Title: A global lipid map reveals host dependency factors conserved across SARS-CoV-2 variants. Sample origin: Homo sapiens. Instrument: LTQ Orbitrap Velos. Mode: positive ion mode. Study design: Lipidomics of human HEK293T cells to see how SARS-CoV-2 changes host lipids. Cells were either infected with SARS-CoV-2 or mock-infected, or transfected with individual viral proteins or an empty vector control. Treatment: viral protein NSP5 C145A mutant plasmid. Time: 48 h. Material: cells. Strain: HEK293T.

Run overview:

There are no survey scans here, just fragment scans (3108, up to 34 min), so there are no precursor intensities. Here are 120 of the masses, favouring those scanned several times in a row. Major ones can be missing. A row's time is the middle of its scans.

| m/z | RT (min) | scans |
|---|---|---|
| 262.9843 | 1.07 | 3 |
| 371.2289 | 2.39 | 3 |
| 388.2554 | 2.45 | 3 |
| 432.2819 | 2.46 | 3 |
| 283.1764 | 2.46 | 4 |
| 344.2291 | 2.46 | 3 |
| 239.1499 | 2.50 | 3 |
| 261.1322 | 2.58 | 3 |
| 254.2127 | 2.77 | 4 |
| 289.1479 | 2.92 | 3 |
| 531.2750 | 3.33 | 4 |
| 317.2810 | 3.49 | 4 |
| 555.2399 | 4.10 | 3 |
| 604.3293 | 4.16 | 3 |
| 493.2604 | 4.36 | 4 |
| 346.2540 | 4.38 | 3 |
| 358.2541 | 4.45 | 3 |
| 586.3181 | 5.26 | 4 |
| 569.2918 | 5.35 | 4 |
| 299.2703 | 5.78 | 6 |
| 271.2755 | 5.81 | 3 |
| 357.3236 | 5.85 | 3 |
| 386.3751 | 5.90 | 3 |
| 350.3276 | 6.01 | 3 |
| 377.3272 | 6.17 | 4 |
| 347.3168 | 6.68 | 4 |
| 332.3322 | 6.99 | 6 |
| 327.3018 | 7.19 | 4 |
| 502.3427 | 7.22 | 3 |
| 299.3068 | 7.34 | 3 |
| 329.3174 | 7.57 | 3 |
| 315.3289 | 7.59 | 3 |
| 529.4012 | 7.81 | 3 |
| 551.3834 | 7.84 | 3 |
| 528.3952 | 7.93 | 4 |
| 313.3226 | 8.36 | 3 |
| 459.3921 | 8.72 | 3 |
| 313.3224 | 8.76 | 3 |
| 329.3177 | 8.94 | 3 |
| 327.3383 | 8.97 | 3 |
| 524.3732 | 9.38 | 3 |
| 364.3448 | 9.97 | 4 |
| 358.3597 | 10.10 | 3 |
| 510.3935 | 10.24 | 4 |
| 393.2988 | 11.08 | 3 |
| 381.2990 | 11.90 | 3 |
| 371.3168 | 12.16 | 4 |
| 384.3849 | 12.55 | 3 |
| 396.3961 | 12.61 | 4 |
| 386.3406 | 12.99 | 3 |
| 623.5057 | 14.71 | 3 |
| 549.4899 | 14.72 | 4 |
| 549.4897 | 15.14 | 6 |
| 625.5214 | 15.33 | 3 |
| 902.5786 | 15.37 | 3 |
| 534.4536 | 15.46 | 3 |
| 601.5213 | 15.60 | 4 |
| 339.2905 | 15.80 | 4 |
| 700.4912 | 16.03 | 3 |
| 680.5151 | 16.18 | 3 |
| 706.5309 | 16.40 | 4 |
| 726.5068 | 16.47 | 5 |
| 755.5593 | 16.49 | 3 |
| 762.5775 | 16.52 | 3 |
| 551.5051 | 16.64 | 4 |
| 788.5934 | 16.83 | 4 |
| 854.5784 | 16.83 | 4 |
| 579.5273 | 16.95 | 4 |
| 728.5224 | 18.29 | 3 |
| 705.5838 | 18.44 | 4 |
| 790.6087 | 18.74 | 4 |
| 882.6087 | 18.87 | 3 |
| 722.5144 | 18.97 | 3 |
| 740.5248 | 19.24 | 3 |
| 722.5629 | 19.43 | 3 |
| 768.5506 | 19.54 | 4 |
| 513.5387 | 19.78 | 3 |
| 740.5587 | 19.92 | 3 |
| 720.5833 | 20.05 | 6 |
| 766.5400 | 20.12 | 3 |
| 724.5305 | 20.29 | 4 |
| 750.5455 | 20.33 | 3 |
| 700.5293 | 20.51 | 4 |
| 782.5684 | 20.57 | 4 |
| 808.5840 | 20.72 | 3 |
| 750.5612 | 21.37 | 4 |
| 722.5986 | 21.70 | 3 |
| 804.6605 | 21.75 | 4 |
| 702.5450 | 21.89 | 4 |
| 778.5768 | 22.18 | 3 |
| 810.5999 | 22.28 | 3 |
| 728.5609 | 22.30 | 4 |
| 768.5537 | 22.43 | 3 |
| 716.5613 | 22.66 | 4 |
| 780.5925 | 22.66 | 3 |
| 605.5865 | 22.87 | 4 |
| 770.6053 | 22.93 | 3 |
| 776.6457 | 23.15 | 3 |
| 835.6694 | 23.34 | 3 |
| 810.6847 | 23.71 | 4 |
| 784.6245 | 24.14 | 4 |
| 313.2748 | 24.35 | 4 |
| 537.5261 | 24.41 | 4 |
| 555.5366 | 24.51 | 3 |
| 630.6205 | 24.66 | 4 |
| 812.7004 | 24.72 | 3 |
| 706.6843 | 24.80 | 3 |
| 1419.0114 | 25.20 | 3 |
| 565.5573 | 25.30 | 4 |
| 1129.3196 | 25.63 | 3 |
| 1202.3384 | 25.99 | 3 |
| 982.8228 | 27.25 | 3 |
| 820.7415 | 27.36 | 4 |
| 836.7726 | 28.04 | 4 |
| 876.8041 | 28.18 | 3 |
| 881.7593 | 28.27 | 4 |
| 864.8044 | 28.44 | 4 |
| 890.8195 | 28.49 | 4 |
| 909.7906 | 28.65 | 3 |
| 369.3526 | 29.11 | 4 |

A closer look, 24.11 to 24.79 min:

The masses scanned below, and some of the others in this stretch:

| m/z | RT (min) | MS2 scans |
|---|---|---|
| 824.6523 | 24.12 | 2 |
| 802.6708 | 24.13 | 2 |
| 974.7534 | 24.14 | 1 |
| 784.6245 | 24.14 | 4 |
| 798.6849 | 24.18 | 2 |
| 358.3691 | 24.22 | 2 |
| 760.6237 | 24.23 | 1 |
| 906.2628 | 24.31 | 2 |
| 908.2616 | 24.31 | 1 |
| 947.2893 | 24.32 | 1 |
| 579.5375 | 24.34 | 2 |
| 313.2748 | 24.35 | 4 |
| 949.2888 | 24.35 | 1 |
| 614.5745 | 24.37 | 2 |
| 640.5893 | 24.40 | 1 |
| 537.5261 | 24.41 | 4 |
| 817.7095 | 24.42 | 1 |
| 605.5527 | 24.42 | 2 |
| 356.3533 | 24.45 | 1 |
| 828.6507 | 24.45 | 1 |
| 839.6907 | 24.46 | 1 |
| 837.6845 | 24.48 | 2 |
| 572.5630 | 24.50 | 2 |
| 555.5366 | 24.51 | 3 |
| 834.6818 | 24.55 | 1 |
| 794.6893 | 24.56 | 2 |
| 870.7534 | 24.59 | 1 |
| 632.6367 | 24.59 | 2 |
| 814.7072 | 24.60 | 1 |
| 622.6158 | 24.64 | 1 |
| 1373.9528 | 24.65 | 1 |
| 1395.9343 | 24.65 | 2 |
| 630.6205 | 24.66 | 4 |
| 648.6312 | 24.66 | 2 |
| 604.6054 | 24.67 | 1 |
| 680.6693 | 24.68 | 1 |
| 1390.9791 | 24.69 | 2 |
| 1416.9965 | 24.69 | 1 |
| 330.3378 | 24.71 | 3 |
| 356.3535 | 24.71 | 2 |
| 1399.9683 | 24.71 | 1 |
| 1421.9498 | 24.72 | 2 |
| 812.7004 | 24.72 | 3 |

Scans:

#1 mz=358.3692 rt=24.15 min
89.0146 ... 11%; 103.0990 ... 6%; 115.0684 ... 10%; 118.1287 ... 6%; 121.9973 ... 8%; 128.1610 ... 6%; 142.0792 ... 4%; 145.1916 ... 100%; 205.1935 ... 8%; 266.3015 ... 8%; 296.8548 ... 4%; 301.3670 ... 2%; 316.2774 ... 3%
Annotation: Ion formula probably C22H48NO2+. Much of the strong signal is not assigned to this ion.

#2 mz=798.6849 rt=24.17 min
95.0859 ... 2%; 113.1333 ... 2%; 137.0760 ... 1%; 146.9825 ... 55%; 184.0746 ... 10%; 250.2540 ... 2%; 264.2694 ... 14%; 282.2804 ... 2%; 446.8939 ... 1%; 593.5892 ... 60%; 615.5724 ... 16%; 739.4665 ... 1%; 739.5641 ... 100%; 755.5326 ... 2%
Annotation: Ion formula probably C47H92NO8+. This scan alone may not settle the call.

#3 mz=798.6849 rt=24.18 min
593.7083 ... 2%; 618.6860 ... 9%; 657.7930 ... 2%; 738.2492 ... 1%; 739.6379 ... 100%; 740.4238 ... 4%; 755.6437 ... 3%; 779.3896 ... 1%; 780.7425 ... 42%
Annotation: Ion formula probably C47H92NO8+. This scan alone may not settle the call.

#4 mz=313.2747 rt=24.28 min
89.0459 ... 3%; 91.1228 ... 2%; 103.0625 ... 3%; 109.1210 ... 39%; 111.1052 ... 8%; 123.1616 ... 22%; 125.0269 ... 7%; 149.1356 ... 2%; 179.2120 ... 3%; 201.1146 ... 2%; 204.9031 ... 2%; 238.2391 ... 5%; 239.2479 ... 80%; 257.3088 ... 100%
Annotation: The ion is C19H37O3+. This scan alone may not settle the call. Much of the strong signal is not assigned to this ion.

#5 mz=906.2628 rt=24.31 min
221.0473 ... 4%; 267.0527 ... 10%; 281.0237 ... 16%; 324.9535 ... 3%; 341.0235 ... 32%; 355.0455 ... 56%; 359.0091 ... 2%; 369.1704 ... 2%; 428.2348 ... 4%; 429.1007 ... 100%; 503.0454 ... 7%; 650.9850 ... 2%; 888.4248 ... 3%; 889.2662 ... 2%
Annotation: Likely siloxane background ion. This scan alone may not settle the call. (p = 0.93)

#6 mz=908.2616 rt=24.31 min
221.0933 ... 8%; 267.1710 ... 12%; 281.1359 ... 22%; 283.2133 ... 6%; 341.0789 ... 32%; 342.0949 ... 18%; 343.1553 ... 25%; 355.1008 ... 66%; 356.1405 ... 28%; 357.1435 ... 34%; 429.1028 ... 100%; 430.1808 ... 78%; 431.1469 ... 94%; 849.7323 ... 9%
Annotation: Likely siloxane background ion. This scan alone may not settle the call. (p = 0.93)

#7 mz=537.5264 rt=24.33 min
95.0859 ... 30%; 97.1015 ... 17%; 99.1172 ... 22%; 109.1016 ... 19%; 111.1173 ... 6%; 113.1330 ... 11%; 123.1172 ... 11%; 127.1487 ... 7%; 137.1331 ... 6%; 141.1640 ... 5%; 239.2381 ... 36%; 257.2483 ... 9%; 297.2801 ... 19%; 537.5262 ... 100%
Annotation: Tentative formulas, best first: C35H69O3+, score 0.88. The first would be C35H68O3 as [M+H]+. Under C35H69O3+: assigned product ions: 297.2801 C19H37O2+, 257.2483 C16H33O2+, 239.2381 C16H31O+, 141.1640 C10H21+, 137.1331 C10H17+, 127.1487 C9H19+, 123.1172 C9H15+, 113.1330 C8H17+, 111.1173 C8H15+, 109.1016 C8H13+, 99.1172 C7H15+, 97.1015 C7H13+, 95.0859 C7H11+. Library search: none.

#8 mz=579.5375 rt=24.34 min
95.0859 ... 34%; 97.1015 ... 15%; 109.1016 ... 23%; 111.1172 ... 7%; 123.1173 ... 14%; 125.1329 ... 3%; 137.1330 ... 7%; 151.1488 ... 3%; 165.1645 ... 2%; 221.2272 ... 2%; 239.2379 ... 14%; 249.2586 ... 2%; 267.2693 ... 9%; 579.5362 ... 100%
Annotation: Ion formula probably C37H71O4+.
Peak assignments:
m/z 95.0859 C7H11+
m/z 97.1015 C7H13+
m/z 109.1016 C8H13+
m/z 111.1172 C8H15+
m/z 123.1173 C9H15+
m/z 125.1329 C9H17+
m/z 137.1330 C10H17+
m/z 151.1488 C11H19+
m/z 165.1645 C12H21+
m/z 221.2272 C16H29+
m/z 239.2379 C16H31O+
m/z 249.2586 C18H33+
m/z 267.2693 C18H35O+
m/z 579.5362 C37H71O4+ precursor

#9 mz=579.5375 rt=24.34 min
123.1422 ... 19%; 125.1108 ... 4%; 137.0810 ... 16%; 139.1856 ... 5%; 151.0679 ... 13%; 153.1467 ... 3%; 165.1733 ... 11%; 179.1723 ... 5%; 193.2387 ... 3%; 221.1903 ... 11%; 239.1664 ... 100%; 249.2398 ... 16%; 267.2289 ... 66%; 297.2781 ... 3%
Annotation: The ion is C37H71O4+. This scan alone may not settle the call.

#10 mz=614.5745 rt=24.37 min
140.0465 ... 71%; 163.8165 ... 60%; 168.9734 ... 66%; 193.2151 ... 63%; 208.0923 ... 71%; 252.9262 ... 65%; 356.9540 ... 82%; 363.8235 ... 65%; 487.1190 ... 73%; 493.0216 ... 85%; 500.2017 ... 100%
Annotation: The ion is C37H76NO5+. This scan alone may not settle the call.

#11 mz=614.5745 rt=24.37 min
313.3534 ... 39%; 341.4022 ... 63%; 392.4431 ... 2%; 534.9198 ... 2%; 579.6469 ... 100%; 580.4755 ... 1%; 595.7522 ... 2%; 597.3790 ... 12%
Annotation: Ion formula probably C37H76NO5+. This scan alone may not settle the call. Much of the strong signal is not assigned to this ion.

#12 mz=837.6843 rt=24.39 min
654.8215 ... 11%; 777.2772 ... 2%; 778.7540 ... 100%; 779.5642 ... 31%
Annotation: The ion is C47H95N2NaO6P+. This scan alone may not settle the call. Much of the strong signal is not assigned to this ion.

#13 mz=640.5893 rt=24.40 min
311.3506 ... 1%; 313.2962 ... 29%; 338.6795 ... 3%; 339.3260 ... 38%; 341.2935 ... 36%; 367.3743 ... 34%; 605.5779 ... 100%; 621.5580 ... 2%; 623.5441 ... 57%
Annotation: A weak lead: Cer 39:1;O4, C39H77NO5, [M+H]+. (p = 0.63).
Peak assignments:
m/z 339.3260 C22H43O2+

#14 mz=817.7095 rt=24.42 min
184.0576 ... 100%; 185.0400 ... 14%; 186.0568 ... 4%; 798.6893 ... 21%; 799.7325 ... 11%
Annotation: Ion formula probably C47H96N2O6P+. The selected precursor is its M+2 isotope peak.

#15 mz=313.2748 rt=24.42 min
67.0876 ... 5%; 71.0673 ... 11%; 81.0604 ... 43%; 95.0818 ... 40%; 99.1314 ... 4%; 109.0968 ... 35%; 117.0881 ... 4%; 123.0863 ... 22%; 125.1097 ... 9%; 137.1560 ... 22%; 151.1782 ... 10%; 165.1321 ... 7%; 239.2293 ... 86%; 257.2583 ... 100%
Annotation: The ion is C19H37O3+. This scan alone may not settle the call. Much of the strong signal is not assigned to this ion.

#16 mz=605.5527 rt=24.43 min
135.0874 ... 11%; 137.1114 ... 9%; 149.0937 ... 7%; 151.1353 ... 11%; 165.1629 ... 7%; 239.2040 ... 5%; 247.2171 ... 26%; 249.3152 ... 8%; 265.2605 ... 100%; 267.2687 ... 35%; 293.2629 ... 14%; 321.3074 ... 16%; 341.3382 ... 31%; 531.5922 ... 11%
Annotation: The ion is C39H73O4+. This scan alone may not settle the call. Much of the strong signal is not assigned to this ion.

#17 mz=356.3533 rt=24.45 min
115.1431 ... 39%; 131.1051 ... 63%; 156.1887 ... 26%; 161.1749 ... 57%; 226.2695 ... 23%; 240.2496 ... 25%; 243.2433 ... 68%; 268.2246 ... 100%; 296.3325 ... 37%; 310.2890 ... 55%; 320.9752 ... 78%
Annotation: C22H46NO2+; most likely C22H45NO2 as [M+H]+. No structure assigned.

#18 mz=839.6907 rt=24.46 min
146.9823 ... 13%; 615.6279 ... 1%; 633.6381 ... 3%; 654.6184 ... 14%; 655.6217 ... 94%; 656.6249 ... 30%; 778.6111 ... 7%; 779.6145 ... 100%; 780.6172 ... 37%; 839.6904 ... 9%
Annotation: Ion formula probably C47H95N2NaO6P+. The selected precursor is its M+2 isotope peak.

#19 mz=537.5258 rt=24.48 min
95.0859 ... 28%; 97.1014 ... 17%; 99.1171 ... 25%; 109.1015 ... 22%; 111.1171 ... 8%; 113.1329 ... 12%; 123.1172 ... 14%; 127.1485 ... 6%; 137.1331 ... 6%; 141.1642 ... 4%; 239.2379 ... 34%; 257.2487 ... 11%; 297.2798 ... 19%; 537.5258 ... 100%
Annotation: Tentative formulas, best first: C35H69O3+, score 0.89. The first would be C35H68O3 as [M+H]+. Under C35H69O3+: fragments: 297.2798 C19H37O2+, 257.2487 C16H33O2+, 239.2379 C16H31O+, 141.1642 C10H21+, 137.1331 C10H17+, 127.1485 C9H19+, 123.1172 C9H15+, 113.1329 C8H17+, 111.1171 C8H15+, 109.1015 C8H13+, 99.1171 C7H15+, 97.1014 C7H13+, 95.0859 C7H11+. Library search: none.

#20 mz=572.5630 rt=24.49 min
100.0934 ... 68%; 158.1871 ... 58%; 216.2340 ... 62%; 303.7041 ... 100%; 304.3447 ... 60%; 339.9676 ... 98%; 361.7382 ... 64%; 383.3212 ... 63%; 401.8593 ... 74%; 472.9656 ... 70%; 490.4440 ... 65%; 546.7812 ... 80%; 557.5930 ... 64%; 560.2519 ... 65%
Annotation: Ion formula probably C35H74NO4+. This scan alone may not settle the call.

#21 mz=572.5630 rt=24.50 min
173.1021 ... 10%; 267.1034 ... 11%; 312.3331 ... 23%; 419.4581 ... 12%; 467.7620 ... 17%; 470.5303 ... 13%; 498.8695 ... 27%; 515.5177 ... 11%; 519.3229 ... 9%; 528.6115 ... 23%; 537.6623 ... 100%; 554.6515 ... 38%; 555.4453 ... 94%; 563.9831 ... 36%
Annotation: Ion formula probably C35H74NO4+. This scan alone may not settle the call.

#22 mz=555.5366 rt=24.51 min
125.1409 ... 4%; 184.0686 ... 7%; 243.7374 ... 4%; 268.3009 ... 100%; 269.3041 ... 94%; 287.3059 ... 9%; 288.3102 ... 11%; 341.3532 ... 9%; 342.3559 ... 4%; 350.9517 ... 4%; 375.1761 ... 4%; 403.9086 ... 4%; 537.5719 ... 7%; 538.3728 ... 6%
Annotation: Ion formula probably C35H71O4+. This ion alone may not settle the call. Much of the strong signal is not assigned to this ion.

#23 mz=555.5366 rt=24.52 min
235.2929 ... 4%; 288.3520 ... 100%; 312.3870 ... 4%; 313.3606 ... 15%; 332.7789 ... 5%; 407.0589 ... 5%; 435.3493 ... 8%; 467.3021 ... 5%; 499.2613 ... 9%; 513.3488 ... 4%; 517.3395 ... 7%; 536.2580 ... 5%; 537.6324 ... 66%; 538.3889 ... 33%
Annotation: Ion formula probably C35H71O4+. This ion alone may not settle the call. Much of the strong signal is not assigned to this ion.

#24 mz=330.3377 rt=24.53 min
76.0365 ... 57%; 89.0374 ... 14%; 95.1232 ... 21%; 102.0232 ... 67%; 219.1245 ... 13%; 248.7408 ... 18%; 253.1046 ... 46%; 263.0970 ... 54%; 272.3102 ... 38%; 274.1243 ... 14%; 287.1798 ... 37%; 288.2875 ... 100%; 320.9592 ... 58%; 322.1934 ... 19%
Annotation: Ion formula probably C20H44NO2+. Much of the strong signal is not assigned to this ion.

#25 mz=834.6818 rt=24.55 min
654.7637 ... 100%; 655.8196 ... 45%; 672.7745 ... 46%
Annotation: The ion is C48H93NNaO8+. This ion alone may not settle the call.

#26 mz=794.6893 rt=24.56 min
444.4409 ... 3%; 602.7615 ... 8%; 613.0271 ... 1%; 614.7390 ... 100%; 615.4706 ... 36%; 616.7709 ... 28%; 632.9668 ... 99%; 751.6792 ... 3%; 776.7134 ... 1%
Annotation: The ion is C48H92NO7+. This scan alone may not settle the call. Much of the strong signal is not assigned to this ion.

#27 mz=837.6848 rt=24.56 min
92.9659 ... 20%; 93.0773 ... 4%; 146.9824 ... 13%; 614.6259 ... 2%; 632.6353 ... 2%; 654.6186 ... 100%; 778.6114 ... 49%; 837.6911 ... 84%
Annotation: Probably SM 42:1;O2, C47H95N2O6P, as [M+Na]+. (p = 0.82).
Peak assignments:
m/z 146.9824 C2H5NaO4P+
m/z 654.6186 C42H81NNaO2+
m/z 778.6114 C44H86NNaO6P+ loss of C3H9N
m/z 837.6911 C47H95N2NaO6P+ precursor

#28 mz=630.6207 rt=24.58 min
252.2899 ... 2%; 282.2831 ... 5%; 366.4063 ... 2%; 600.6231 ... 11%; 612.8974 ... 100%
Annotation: The ion is C42H80NO2+. This scan alone may not settle the call. Much of the strong signal is not assigned to this ion.

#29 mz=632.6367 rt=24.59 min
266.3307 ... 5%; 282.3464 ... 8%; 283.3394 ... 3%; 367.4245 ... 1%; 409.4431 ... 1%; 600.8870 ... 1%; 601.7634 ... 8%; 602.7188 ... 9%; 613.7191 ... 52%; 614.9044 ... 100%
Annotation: Likely inorganic or metal-containing ion. (p = 0.65)

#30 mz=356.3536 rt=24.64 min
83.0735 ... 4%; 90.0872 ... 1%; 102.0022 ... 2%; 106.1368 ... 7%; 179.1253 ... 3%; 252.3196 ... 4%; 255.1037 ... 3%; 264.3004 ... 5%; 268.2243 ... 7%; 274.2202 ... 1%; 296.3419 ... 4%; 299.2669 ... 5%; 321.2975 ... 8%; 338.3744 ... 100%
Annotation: Ion formula probably C22H46NO2+. Much of the strong signal is not assigned to this ion.

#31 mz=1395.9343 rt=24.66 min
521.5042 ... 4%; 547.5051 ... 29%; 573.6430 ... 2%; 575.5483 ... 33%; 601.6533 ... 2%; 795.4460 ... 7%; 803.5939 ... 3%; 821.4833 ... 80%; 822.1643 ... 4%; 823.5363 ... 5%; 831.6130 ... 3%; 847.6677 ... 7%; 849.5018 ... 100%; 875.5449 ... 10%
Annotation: Ion formula probably C75H138NaO17P2+. This scan alone may not settle the call. Much of the strong signal is not assigned to this ion.

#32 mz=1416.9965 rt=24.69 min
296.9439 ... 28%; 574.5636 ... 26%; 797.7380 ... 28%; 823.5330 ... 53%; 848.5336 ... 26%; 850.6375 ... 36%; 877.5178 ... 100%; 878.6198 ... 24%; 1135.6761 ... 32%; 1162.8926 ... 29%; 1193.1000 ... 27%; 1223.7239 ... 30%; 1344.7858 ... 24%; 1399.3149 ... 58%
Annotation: Ion formula probably C77H144NO17P2+. This scan alone may not settle the call. Much of the strong signal is not assigned to this ion.

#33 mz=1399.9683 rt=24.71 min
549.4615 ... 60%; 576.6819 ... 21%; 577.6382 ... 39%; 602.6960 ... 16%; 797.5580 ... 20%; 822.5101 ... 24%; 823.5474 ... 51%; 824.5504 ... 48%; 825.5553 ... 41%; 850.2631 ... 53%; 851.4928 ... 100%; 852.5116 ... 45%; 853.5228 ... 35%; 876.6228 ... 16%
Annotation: Ion formula probably C77H141O17P2+. This ion alone may not settle the call. Much of the strong signal is not assigned to this ion.

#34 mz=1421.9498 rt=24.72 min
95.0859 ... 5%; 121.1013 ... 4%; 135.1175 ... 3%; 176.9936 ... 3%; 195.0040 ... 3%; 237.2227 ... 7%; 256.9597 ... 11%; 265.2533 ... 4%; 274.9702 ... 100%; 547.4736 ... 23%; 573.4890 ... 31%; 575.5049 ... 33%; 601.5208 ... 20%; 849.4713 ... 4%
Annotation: A weak lead: CL 68:5, C77H140O17P2, [M+Na]+. This ion alone may not settle the call. (p = 0.69).
Peak assignments:
m/z 95.0859 C7H11+
m/z 237.2227 C16H29O+
m/z 256.9597 C3H8NaO8P2+
m/z 274.9702 C3H10NaO9P2+

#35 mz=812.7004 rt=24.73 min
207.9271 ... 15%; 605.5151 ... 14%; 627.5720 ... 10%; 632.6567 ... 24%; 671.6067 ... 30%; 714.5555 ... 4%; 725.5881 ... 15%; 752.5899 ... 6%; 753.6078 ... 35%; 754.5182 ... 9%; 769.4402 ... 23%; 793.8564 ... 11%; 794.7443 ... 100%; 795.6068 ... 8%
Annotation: The ion is C48H94NO8+. This scan alone may not settle the call. Much of the strong signal is not assigned to this ion.

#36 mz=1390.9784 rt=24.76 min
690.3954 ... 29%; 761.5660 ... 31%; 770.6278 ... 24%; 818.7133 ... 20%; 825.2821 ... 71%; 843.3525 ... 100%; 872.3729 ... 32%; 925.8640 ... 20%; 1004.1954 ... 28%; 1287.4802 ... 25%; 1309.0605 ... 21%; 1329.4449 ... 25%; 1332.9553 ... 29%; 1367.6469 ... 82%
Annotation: Ion formula probably C75H142NO17P2+.

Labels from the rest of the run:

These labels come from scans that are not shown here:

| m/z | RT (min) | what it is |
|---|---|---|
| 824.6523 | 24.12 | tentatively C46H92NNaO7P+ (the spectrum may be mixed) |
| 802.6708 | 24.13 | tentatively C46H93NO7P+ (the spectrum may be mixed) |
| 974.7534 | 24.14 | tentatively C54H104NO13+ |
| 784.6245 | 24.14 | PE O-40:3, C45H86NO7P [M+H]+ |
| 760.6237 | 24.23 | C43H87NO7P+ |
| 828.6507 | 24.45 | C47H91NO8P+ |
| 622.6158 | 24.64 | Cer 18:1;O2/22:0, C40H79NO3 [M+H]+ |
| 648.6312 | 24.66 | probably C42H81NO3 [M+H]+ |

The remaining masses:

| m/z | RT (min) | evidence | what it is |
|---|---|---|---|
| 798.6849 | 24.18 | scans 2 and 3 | tentatively C47H92NO8+ |
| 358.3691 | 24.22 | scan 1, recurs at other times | tentatively C22H48NO2+ (the spectrum may be mixed) (perhaps background, or a peak's tail) |
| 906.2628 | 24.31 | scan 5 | probably a siloxane background ion |
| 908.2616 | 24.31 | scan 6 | probably a siloxane background ion |
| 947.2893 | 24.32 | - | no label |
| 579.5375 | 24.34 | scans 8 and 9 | tentatively C37H71O4+ |
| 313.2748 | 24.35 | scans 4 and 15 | probably C19H37O3+ (the spectrum may be mixed) |
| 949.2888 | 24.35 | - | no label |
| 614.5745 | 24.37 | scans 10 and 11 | probably C37H76NO5+ |
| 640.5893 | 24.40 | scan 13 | tentatively Cer 39:1;O4, C39H77NO5 [M+H]+ |
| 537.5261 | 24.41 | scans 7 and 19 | no label |
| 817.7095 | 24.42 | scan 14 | perhaps an isotope peak of C47H96N2O6P+ |
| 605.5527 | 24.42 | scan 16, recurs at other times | probably C39H73O4+ (the spectrum may be mixed) (perhaps background, or a peak's tail) |
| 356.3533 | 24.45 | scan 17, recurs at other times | probably C22H45NO2 [M+H]+ (perhaps background, or a peak's tail) |
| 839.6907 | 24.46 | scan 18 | perhaps an isotope peak of C47H95N2NaO6P+ |
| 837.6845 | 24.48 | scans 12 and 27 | likely SM 42:1;O2, C47H95N2O6P [M+Na]+ |
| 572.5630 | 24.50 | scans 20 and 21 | tentatively C35H74NO4+ |
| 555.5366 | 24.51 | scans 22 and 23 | tentatively C35H71O4+ (the spectrum may be mixed) |
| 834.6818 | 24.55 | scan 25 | probably C48H93NNaO8+ |
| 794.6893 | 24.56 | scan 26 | probably C48H92NO7+ (the spectrum may be mixed) |
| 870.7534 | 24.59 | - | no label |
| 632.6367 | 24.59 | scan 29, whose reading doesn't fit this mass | no label |
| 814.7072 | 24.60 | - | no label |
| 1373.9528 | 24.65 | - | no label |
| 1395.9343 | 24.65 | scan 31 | tentatively C75H138NaO17P2+ (the spectrum may be mixed) |
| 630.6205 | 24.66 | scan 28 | probably C42H80NO2+ (the spectrum may be mixed) |
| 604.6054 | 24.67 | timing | probably [M+H-H2O]+ of the molecule that gives 622.6158 (Cer 18:1;O2/22:0) |
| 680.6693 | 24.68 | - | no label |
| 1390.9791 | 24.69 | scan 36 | tentatively C75H142NO17P2+ |
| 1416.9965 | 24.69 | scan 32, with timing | probably [M+NH4]+ of the molecule that gives 1421.9498 (tentatively CL 68:5) |
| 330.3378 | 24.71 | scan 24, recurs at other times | tentatively C20H44NO2+ (the spectrum may be mixed) (perhaps background, or a peak's tail) |
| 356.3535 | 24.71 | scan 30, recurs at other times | tentatively C22H46NO2+ (the spectrum may be mixed) (perhaps background, or a peak's tail) |
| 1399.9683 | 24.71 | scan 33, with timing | probably [M+H]+ of the molecule that gives 1421.9498 (tentatively CL 68:5) |
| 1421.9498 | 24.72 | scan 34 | tentatively CL 68:5, C77H140O17P2 [M+Na]+ |
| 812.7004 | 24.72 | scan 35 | probably C48H94NO8+ (the spectrum may be mixed) |

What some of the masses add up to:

- At 24.64 min, 2 masses probably come from one molecule, Cer 18:1;O2/22:0 (C40H79NO3): 622.6158 [M+H]+ and 604.6054 [M+H-H2O]+.
- At 24.72 min, 3 masses probably come from one molecule, tentatively CL 68:5 (C77H140O17P2): 1421.9498 [M+Na]+, 1399.9683 [M+H]+ and 1416.9965 [M+NH4]+.